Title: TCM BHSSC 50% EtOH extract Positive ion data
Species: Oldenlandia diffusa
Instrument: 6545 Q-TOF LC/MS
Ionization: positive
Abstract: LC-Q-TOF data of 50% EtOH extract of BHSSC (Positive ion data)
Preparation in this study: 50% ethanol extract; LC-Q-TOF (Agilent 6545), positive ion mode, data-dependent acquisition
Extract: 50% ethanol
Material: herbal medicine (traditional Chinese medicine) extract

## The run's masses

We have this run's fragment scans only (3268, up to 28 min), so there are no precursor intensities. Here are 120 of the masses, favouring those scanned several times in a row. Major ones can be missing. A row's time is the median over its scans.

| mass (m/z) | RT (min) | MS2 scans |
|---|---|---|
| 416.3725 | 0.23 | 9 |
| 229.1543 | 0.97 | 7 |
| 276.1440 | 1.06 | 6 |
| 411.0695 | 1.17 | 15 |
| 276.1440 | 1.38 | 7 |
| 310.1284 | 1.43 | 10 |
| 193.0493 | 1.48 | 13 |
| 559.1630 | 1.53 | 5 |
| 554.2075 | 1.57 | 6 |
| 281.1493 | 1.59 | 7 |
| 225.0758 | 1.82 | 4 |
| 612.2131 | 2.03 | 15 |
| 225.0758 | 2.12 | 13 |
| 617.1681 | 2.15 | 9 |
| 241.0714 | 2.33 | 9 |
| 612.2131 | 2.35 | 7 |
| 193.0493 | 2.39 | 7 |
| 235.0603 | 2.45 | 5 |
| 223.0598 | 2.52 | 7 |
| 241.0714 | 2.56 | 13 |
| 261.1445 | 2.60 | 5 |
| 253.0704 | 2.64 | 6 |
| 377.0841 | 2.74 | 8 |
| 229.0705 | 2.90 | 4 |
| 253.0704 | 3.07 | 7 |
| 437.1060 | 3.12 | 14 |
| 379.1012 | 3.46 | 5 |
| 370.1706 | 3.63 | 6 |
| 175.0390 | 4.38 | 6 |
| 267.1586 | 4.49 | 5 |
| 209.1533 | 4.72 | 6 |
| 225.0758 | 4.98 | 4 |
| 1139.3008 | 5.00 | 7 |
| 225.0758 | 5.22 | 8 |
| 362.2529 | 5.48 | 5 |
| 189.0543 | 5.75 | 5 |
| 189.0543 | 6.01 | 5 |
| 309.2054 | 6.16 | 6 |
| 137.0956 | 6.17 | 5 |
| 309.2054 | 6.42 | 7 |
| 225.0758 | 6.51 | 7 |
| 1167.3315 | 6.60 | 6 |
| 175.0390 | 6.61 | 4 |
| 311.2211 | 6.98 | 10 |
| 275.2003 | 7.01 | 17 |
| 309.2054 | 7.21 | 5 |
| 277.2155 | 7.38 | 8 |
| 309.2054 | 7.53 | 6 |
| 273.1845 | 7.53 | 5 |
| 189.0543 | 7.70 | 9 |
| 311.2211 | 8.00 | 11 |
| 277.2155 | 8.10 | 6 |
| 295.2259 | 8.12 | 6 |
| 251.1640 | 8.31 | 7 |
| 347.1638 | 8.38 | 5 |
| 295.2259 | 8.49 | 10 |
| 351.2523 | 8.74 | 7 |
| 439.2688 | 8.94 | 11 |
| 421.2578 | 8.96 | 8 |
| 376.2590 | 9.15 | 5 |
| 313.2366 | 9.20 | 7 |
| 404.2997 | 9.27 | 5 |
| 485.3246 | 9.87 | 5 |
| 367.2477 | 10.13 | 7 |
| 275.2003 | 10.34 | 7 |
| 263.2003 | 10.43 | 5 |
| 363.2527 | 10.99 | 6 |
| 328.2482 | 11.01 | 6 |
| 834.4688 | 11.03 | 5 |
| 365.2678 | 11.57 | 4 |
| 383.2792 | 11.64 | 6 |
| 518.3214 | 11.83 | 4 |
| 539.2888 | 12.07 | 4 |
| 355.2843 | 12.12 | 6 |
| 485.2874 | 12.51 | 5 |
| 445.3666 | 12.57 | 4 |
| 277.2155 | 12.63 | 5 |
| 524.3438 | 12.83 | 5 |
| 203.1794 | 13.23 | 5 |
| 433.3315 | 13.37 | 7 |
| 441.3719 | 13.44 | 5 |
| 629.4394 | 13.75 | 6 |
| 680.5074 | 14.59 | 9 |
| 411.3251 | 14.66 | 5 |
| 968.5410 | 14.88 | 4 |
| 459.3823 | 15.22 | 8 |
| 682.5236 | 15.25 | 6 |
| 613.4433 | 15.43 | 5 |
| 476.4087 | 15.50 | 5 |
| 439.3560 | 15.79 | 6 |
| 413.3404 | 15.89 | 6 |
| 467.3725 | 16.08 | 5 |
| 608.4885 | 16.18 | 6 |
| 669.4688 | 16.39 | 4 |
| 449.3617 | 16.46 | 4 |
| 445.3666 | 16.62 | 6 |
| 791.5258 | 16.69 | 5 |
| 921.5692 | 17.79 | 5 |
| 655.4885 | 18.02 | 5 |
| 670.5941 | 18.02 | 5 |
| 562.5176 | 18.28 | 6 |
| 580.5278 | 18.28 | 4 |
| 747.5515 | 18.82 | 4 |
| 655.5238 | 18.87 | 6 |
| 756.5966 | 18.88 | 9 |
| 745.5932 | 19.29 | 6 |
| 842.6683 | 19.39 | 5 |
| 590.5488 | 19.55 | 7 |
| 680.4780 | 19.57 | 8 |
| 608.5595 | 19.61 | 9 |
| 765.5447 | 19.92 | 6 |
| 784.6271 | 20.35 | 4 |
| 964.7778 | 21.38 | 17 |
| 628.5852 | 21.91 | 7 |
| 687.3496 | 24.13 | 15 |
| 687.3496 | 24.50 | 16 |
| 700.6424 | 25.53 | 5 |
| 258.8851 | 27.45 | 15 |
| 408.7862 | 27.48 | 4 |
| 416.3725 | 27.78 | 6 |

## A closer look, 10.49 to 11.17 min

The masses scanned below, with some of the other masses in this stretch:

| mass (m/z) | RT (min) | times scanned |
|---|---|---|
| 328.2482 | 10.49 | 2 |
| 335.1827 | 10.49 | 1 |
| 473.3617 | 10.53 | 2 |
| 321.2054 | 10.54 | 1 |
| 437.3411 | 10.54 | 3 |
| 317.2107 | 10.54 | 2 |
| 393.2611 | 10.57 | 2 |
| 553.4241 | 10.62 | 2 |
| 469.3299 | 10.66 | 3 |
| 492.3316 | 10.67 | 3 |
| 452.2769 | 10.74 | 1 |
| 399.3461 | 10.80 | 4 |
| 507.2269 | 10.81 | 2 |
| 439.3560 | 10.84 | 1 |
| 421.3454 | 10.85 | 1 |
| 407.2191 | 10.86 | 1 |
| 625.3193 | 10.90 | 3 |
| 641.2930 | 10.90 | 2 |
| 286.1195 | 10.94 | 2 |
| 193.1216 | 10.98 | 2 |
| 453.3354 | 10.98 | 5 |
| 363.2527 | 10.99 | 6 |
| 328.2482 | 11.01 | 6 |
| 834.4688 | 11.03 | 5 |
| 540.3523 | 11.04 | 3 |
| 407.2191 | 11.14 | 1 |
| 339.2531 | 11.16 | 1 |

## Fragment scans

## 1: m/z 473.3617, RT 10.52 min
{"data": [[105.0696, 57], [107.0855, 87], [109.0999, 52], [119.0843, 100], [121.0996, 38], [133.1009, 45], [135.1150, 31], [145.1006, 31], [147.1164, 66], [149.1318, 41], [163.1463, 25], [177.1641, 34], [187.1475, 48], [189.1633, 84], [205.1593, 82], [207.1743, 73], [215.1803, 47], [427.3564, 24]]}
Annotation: Likely formula C30H48O4 ([M+H]+, ion C30H49O4+).
Peak assignments: m/z 105.0696 C8H9+ | m/z 107.0855 C8H11+ | m/z 109.0999 C8H13+ | m/z 119.0843 C9H11+ | m/z 145.1006 C11H13+ | m/z 147.1164 C11H15+ | m/z 149.1318 C11H17+ | m/z 187.1475 C14H19+ | m/z 189.1633 C14H21+ | m/z 427.3564 C29H47O2+ (loss of CH2O2)

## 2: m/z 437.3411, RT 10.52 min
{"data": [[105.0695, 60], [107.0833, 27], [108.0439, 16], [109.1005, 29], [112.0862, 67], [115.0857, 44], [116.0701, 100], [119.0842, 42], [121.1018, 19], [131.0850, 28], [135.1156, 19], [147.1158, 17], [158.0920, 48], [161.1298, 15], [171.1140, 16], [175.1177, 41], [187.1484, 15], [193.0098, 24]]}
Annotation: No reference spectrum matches. No confident formula. Low-mass fragments fit 158.0920 C6H12N3O2+, 147.1158 C11H15+, 135.1156 C10H15+, 131.0850 C10H11+, 116.0701 C5H10NO2+, 115.0857 C5H11N2O+, 112.0862 C5H10N3+, 109.1005 C8H13+, 108.0439 C6H6NO+, 105.0695 C8H9+.

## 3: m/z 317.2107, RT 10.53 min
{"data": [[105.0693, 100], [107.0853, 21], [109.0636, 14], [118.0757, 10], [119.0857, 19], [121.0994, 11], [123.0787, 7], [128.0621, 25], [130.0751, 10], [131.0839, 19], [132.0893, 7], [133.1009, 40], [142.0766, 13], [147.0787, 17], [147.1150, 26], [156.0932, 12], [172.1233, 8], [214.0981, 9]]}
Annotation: Composition C20H29O3+; not identified further.
Peak assignments: m/z 105.0693 C8H9+ | m/z 107.0853 C8H11+ | m/z 109.0636 C7H9O+ | m/z 119.0857 C9H11+ (loss of C11H18O3) | m/z 128.0621 C10H8+• | m/z 131.0839 C10H11+ (loss of C10H18O3) | m/z 142.0766 C11H10+• | m/z 147.0787 C10H11O+ (loss of C10H18O2) | m/z 156.0932 C12H12+•

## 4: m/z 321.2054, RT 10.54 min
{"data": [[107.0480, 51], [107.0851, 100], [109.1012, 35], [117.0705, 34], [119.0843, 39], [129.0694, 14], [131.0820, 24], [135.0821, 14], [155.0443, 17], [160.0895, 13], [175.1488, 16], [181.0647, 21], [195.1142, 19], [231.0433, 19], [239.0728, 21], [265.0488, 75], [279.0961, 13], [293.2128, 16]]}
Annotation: Composition C19H29O4+; not identified further.

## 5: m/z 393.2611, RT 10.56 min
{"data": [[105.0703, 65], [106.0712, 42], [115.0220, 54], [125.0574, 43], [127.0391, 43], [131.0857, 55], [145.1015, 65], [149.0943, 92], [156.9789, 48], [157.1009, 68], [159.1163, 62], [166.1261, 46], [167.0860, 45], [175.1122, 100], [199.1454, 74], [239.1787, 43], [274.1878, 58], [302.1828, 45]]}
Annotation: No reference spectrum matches. No confident formula. Low-mass fragments fit 159.1163 C12H15+, 157.1009 C12H13+.

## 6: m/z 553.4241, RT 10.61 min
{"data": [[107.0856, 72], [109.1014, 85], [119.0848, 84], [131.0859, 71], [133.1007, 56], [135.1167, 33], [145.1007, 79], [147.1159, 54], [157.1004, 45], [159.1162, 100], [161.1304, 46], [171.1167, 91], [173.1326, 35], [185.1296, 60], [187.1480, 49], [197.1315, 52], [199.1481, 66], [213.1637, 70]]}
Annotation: Composition C36H57O4+; not identified further.
Peak assignments: m/z 107.0856 C8H11+ | m/z 109.1014 C8H13+ | m/z 119.0848 C9H11+ | m/z 135.1167 C10H15+ | m/z 145.1007 C11H13+ | m/z 147.1159 C11H15+ | m/z 157.1004 C12H13+ | m/z 159.1162 C12H15+ | m/z 171.1167 C13H15+ | m/z 173.1326 C13H17+ | m/z 187.1480 C14H19+ | m/z 197.1315 C15H17+ | m/z 199.1481 C15H19+

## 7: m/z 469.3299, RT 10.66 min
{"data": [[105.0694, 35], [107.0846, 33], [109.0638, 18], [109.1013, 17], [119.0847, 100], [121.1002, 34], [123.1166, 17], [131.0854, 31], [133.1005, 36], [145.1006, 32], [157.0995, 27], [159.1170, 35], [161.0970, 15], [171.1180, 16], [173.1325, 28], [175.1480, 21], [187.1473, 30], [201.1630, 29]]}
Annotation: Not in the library, but it fragments like Orbifomitellic acid (CC(C)=CCCC(C)C1CCC2(C)C3=C(CCC12C)C1(C)CCC(O)C(C)(C(=O)O)C1CC3=O) offset by -2.0157 = -H2. Formula C30H44O4, [M+H]+. The scaffold is a hypothesis.
Peak assignments: m/z 105.0694 C8H9+ | m/z 107.0846 C8H11+ | m/z 109.0638 C7H9O+ | m/z 109.1013 C8H13+ | m/z 119.0847 C9H11+ | m/z 123.1166 C9H15+ | m/z 131.0854 C10H11+ | m/z 145.1006 C11H13+ | m/z 157.0995 C12H13+ | m/z 173.1325 C13H17+ | m/z 175.1480 C13H19+ | m/z 187.1473 C14H19+ | m/z 201.1630 C15H21+

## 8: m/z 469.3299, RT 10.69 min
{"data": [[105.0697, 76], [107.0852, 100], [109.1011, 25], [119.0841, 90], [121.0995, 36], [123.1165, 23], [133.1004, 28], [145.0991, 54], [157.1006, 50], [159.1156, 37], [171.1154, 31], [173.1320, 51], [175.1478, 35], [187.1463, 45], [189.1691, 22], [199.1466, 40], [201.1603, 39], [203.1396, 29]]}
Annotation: Likely formula C30H44O4 ([M+H]+, ion C30H45O4+).
Peak assignments: m/z 105.0697 C8H9+ | m/z 107.0852 C8H11+ | m/z 109.1011 C8H13+ | m/z 119.0841 C9H11+ | m/z 123.1165 C9H15+ | m/z 157.1006 C12H13+ | m/z 159.1156 C12H15+ | m/z 171.1154 C13H15+ | m/z 173.1320 C13H17+ | m/z 175.1478 C13H19+ | m/z 187.1463 C14H19+ | m/z 199.1466 C15H19+

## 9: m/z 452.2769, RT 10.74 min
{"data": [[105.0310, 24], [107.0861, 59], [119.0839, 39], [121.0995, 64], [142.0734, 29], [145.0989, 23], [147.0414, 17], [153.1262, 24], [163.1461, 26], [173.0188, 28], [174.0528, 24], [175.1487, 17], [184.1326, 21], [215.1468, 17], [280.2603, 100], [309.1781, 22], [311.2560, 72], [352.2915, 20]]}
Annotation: LPE 16:1, C21H42NO7P, [M+H]+; lysophosphatidylethanolamine by its class-specific fragments.
Peak assignments: m/z 153.1262 C10H17O+ | m/z 184.1326 C10H18NO2+ | m/z 311.2560 C19H35O3+ (loss of C2H8NO4P)

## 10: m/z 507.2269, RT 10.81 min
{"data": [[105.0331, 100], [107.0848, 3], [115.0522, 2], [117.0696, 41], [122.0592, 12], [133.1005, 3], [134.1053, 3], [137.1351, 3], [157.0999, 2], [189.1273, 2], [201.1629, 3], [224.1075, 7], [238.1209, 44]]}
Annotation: Best structure, with high confidence: Asperphenamate, O=C(NC(COC(=O)C(Cc1ccccc1)NC(=O)c1ccccc1)Cc1ccccc1)c1ccccc1 (C32H30N2O4, [M+H]+). Likely class: Carboxylic acids and derivatives.
Peak assignments: m/z 105.0331 C7H5O+ benzoyl | m/z 117.0696 C9H9+ | m/z 122.0592 C7H8NO+ from *NC(=O)c1ccccc1 | m/z 238.1209 C16H16NO+ from *CC(Cc1ccccc1)NC(=O)c1ccccc1
Possible structures for C32H30N2O4 [M+H]+ (probability): 95% Asperphenamate, O=C(NC(COC(=O)C(Cc1ccccc1)NC(=O)c1ccccc1)Cc1ccccc1)c1ccccc1 | 5% none of these

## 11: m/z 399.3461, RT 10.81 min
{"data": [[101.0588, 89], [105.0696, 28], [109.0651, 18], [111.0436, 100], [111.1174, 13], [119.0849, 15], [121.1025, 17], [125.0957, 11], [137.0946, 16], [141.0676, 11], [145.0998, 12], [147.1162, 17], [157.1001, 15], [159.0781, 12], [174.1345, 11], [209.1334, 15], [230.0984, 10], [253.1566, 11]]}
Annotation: Likely formula C24H46O4 ([M+H]+, ion C24H47O4+). Likely class: Fatty Acyls.
Peak assignments: m/z 101.0588 C5H9O2+ | m/z 105.0696 C8H9+ | m/z 109.0651 C7H9O+ | m/z 111.0436 C6H7O2+ | m/z 119.0849 C9H11+ | m/z 125.0957 C8H13O+ | m/z 137.0946 C9H13O+ | m/z 145.0998 C11H13+ | m/z 147.1162 C11H15+ | m/z 157.1001 C12H13+

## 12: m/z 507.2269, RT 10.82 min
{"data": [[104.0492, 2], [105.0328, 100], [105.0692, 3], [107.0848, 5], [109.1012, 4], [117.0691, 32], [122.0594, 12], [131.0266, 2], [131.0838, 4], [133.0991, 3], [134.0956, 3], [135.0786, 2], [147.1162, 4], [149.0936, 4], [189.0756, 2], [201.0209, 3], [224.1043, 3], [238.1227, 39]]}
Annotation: Best structure, with high confidence: Asperphenamate, O=C(NC(COC(=O)C(Cc1ccccc1)NC(=O)c1ccccc1)Cc1ccccc1)c1ccccc1 (C32H30N2O4, [M+H]+). Likely class: Carboxylic acids and derivatives.
Peak assignments: m/z 105.0328 C7H5O+ benzoyl | m/z 107.0848 C8H11+ | m/z 117.0691 C9H9+ | m/z 122.0594 C7H8NO+ from *NC(=O)c1ccccc1 | m/z 147.1162 C11H15+
Possible structures for C32H30N2O4 [M+H]+ (probability): 94% Asperphenamate, O=C(NC(COC(=O)C(Cc1ccccc1)NC(=O)c1ccccc1)Cc1ccccc1)c1ccccc1 | 6% none of these

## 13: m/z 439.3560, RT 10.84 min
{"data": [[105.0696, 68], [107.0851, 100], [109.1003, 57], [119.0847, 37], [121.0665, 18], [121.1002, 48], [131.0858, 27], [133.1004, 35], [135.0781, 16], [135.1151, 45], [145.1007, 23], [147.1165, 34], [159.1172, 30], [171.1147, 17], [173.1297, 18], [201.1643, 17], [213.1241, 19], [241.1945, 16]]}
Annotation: Composition C30H47O2+; not identified further.
Peak assignments: m/z 105.0696 C8H9+ | m/z 107.0851 C8H11+ | m/z 109.1003 C8H13+ | m/z 119.0847 C9H11+ | m/z 131.0858 C10H11+ | m/z 145.1007 C11H13+ | m/z 147.1165 C11H15+ | m/z 241.1945 C18H25+ (loss of C12H22O2)

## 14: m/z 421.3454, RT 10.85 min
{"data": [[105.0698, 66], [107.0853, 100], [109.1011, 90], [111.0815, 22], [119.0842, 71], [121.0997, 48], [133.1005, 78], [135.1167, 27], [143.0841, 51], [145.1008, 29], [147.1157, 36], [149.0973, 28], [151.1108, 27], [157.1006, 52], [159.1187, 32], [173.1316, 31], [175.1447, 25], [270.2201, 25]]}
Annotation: Tentative composition C30H45O+.
Peak assignments: m/z 105.0698 C8H9+ | m/z 107.0853 C8H11+ | m/z 109.1011 C8H13+ | m/z 119.0842 C9H11+ | m/z 135.1167 C10H15+ | m/z 143.0841 C11H11+ | m/z 145.1008 C11H13+ | m/z 147.1157 C11H15+ | m/z 151.1108 C10H15O+ | m/z 157.1006 C12H13+ | m/z 173.1316 C13H17+

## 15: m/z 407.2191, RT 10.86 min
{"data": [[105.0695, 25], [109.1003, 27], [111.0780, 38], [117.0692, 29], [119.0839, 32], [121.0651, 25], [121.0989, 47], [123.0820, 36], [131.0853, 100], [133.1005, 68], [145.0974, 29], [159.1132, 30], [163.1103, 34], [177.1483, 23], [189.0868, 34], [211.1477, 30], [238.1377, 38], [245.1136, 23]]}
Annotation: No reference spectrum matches. No confident formula. Low-mass fragments fit 131.0853 C10H11+, 117.0692 C9H9+, 109.1003 C8H13+, 105.0695 C8H9+.

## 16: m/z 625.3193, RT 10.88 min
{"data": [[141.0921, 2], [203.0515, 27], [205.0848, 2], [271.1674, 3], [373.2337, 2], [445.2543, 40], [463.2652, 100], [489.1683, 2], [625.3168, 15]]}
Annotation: Likely formula C30H50O12 ([M+Na]+, ion C30H50NaO12+). Likely class: Fatty Acyls.
Peak assignments: m/z 203.0515 C6H12NaO6+ | m/z 445.2543 C24H38NaO6+ (loss of C6H12O6) | m/z 463.2652 C24H40NaO7+ (loss of C6H10O5) | m/z 625.3168 precursor
Possible structures for C30H50O12 [M+Na]+ (probability): 12% CCC=CCC=CCC=CCCCCCCCC(=O)OCC1(OC2OC(CO)C(O)C(O)C2O)OC(CO)C(O)C1O | 8% CCC=CCC=CCC=CCCCCCCCC(=O)OCC1OC(CO)(OC2OC(CO)C(O)C(O)C2O)C(O)C1O | 6% CCC=CCC=CCC=CCCCCCCCC(=O)OC1C(OC2OC(CO)C(O)C(O)C2O)OC(CO)C(O)C1O | 5% CCC=CCC=CCC=CCCCCCCCC(=O)OCC1OC(OC2(CO)OC(CO)C(O)C2O)C(O)C(O)C1O | 69% none of these

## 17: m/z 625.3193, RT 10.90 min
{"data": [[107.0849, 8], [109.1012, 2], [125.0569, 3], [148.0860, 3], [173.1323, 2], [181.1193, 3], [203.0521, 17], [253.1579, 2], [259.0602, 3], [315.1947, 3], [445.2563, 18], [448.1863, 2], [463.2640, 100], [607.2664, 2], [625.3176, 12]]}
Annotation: Likely formula C30H50O12 ([M+Na]+, ion C30H50NaO12+).
Peak assignments: m/z 107.0849 C8H11+ | m/z 203.0521 C6H12NaO6+ | m/z 463.2640 C24H40NaO7+ (loss of C6H10O5) | m/z 625.3176 precursor
Possible structures for C30H50O12 [M+Na]+ (probability): 11% CCC=CCC=CCC=CCCCCCCCC(=O)OCC1(OC2OC(CO)C(O)C(O)C2O)OC(CO)C(O)C1O | 8% CCC=CCC=CCC=CCCCCCCCC(=O)OCC1OC(CO)(OC2OC(CO)C(O)C(O)C2O)C(O)C1O | 6% CCC=CCC=CCC=CCCCCCCCC(=O)OC1C(OC2OC(CO)C(O)C(O)C2O)OC(CO)C(O)C1O | 5% CCC=CCC=CCC=CCCCCCCCC(=O)OCC1OC(OC2(CO)OC(CO)C(O)C2O)C(O)C(O)C1O | 70% none of these

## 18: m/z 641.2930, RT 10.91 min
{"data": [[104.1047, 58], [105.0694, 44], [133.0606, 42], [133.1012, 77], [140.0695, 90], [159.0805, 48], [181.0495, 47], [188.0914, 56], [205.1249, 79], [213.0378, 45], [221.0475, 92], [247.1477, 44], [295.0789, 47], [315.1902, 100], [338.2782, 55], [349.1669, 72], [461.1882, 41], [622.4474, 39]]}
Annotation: Elutes with scan 16, and together they fit one molecule, C30H50O12, as [M+Na]+ there and [M+K]+ here. From this scan alone: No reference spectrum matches. No confident formula. Low-mass fragments fit 105.0694 C8H9+.

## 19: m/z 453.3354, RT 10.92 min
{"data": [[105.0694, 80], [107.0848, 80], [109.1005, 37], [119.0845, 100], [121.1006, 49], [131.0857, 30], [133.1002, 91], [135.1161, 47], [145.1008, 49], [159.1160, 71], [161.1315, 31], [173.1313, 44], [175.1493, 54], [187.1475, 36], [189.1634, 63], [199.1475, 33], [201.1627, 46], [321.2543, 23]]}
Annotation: Level 3: related to the [M+H]+ ion of Orbifomitellic acid, CC(C)=CCCC(C)C1CCC2(C)C3=C(CCC12C)C1(C)CCC(O)C(C)(C(=O)O)C1CC3=O, with -H2O (-18.0106 Da). Ion formula C30H45O3+. The formula is firmer than the structure.
Peak assignments: m/z 105.0694 C8H9+ | m/z 107.0848 C8H11+ | m/z 109.1005 C8H13+ | m/z 119.0845 C9H11+ | m/z 131.0857 C10H11+ | m/z 135.1161 C10H15+ | m/z 145.1008 C11H13+ | m/z 159.1160 C12H15+ | m/z 161.1315 C12H17+ | m/z 173.1313 C13H17+ | m/z 187.1475 C14H19+ | m/z 199.1475 C15H19+ | m/z 201.1627 C15H21+

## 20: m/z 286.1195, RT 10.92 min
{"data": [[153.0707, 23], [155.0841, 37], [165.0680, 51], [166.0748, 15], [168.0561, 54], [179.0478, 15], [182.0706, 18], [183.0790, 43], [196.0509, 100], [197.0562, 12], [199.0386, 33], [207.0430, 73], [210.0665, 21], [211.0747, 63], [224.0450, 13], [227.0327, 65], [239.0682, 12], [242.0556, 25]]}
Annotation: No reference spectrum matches. Formula candidates: C13H21NO4P+ 0.53. If right, neutral C13H20NO4P, [M+H]+. Assuming C13H21NO4P+: assigned product ions: 242.0556 C10H13NO4P+, 183.0790 C13H11O+, 155.0841 C12H11+.

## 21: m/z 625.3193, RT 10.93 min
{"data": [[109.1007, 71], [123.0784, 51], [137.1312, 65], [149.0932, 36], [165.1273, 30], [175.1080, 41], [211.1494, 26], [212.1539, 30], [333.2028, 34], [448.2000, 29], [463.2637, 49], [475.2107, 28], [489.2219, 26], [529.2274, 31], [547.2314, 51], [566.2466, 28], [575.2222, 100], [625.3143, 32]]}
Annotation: Composition C30H50NaO12+; not identified further. This scan alone may not settle the call.

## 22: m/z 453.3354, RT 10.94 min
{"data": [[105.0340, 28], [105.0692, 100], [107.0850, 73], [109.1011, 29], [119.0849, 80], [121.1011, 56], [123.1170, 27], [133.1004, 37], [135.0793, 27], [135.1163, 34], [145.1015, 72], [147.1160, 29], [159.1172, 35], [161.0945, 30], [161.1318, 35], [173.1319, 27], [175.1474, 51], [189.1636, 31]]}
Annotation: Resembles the [M+H]+ spectrum of Orbifomitellic acid (CC(C)=CCCC(C)C1CCC2(C)C3=C(CCC12C)C1(C)CCC(O)C(C)(C(=O)O)C1CC3=O, m/z 471.3469); the precursor differs by -H2O. That gives C30H45O3+. The formula is firmer than the structure.
Peak assignments: m/z 105.0692 C8H9+ | m/z 107.0850 C8H11+ | m/z 109.1011 C8H13+ | m/z 119.0849 C9H11+ | m/z 123.1170 C9H15+ | m/z 135.0793 C9H11O+ | m/z 135.1163 C10H15+ | m/z 147.1160 C11H15+ | m/z 161.0945 C11H13O+ | m/z 161.1318 C12H17+ | m/z 173.1319 C13H17+ | m/z 175.1474 C13H19+

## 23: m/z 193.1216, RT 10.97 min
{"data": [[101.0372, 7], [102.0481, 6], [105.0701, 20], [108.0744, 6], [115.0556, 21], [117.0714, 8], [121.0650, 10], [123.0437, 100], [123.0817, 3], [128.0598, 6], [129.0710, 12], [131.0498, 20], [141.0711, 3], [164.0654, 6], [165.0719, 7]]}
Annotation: Likely formula C12H16O2 ([M+H]+, ion C12H17O2+).
Peak assignments: m/z 101.0372 C8H5+ | m/z 105.0701 C8H9+ (loss of C4H8O2) | m/z 121.0650 C8H9O+ (loss of C4H8O) | m/z 123.0437 C7H7O2+ (loss of C5H10)
Possible structures for C12H16O2 [M+H]+ (probability): 11% Isoamyl benzoate, CC(C)CCOC(=O)c1ccccc1 | 6% Pentyl benzoate, CCCCCOC(=O)c1ccccc1 | 83% none of these

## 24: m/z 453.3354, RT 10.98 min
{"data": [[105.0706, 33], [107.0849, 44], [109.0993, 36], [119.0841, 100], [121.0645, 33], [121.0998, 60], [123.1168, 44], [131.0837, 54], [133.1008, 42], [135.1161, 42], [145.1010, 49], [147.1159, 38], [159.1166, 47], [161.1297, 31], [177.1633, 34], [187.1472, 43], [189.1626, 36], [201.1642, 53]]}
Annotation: Composition C30H45O3+; not identified further.
Peak assignments: m/z 107.0849 C8H11+ | m/z 119.0841 C9H11+ | m/z 121.0645 C8H9O+ | m/z 123.1168 C9H15+ | m/z 135.1161 C10H15+ | m/z 145.1010 C11H13+ | m/z 147.1159 C11H15+ | m/z 159.1166 C12H15+ | m/z 177.1633 C13H21+ | m/z 187.1472 C14H19+ | m/z 189.1626 C14H21+

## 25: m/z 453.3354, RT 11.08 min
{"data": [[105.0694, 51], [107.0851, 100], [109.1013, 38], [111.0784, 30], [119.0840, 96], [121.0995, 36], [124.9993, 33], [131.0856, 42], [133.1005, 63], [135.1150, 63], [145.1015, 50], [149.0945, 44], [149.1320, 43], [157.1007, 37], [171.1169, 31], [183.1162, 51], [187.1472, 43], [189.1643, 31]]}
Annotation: Composition C30H45O3+; not identified further.
Peak assignments: m/z 105.0694 C8H9+ | m/z 107.0851 C8H11+ | m/z 109.1013 C8H13+ | m/z 119.0840 C9H11+ | m/z 131.0856 C10H11+ | m/z 149.0945 C10H13O+ | m/z 149.1320 C11H17+ | m/z 157.1007 C12H13+ | m/z 171.1169 C13H15+ | m/z 183.1162 C14H15+ | m/z 187.1472 C14H19+

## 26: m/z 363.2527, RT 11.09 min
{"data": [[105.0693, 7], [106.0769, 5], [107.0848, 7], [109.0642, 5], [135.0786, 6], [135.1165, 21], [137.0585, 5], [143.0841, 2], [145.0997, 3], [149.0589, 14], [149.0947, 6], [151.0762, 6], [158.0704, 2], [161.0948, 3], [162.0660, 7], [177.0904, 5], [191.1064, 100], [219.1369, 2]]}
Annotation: Tentative composition C22H35O4+.
Peak assignments: m/z 105.0693 C8H9+ | m/z 107.0848 C8H11+ | m/z 109.0642 C7H9O+ | m/z 135.1165 C10H15+ | m/z 137.0585 C8H9O2+ | m/z 149.0589 C9H9O2+ | m/z 149.0947 C10H13O+ | m/z 177.0904 C11H13O2+ (loss of C11H22O2) | m/z 191.1064 C12H15O2+ (loss of C10H20O2)

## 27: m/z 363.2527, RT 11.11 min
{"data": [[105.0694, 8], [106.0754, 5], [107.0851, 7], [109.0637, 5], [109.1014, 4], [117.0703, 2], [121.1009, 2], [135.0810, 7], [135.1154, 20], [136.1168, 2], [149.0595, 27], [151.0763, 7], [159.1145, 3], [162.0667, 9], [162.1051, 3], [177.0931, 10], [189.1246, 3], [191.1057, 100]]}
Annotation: Tentative composition C22H35O4+.
Peak assignments: m/z 105.0694 C8H9+ | m/z 107.0851 C8H11+ | m/z 109.0637 C7H9O+ | m/z 135.1154 C10H15+ | m/z 149.0595 C9H9O2+ | m/z 191.1057 C12H15O2+ (loss of C10H20O2)

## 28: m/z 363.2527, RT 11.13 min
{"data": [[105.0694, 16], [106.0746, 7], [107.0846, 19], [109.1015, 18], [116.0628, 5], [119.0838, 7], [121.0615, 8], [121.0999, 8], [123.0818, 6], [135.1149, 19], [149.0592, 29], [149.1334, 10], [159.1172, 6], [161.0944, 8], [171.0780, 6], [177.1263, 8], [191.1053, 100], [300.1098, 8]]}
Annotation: Tentative composition C22H35O4+.
Peak assignments: m/z 105.0694 C8H9+ | m/z 107.0846 C8H11+ | m/z 109.1015 C8H13+ | m/z 149.0592 C9H9O2+ | m/z 161.0944 C11H13O+ | m/z 177.1263 C12H17O+ (loss of C10H18O3) | m/z 191.1053 C12H15O2+ (loss of C10H20O2)

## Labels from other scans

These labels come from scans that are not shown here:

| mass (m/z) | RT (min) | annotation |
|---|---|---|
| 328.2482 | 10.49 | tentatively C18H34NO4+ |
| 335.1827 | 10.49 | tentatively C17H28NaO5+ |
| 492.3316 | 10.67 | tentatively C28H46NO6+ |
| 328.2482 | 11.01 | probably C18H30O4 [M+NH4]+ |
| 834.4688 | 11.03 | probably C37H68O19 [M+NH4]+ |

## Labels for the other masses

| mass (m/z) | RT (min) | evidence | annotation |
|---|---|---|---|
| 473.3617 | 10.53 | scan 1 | probably C30H48O4 [M+H]+ |
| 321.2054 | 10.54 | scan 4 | probably C19H29O4+ |
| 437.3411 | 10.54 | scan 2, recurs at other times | not assigned (perhaps background, or a peak's tail) |
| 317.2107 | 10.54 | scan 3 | C20H29O3+ |
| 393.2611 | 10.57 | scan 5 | not assigned |
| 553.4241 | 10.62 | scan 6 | C36H57O4+ |
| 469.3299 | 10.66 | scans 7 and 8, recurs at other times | probably C30H44O4 [M+H]+ (perhaps background, or a peak's tail) |
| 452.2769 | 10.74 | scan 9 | LPE 16:1, C21H42NO7P [M+H]+ |
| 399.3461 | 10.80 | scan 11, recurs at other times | probably C24H46O4 [M+H]+ (perhaps background, or a peak's tail) |
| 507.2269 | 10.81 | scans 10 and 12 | Asperphenamate, C32H30N2O4 [M+H]+ |
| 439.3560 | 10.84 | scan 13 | C30H47O2+ |
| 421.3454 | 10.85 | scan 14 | tentatively C30H45O+ |
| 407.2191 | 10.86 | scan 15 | not assigned |
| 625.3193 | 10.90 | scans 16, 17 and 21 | probably C30H50O12 [M+Na]+ |
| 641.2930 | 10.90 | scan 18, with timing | probably [M+K]+ of the molecule that gives 625.3193 (C30H50O12) |
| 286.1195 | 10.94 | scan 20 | not assigned |
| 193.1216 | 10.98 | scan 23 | probably C12H16O2 [M+H]+ |
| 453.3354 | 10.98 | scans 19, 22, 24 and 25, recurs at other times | C30H45O3+ (perhaps background, or a peak's tail) |
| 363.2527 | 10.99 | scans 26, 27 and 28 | tentatively C22H35O4+ |
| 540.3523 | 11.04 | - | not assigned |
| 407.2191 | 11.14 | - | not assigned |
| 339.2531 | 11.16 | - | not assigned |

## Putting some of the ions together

- At 10.90 min, 2 masses probably come from one molecule, C30H50O12: 625.3193 [M+Na]+ and 641.2930 [M+K]+.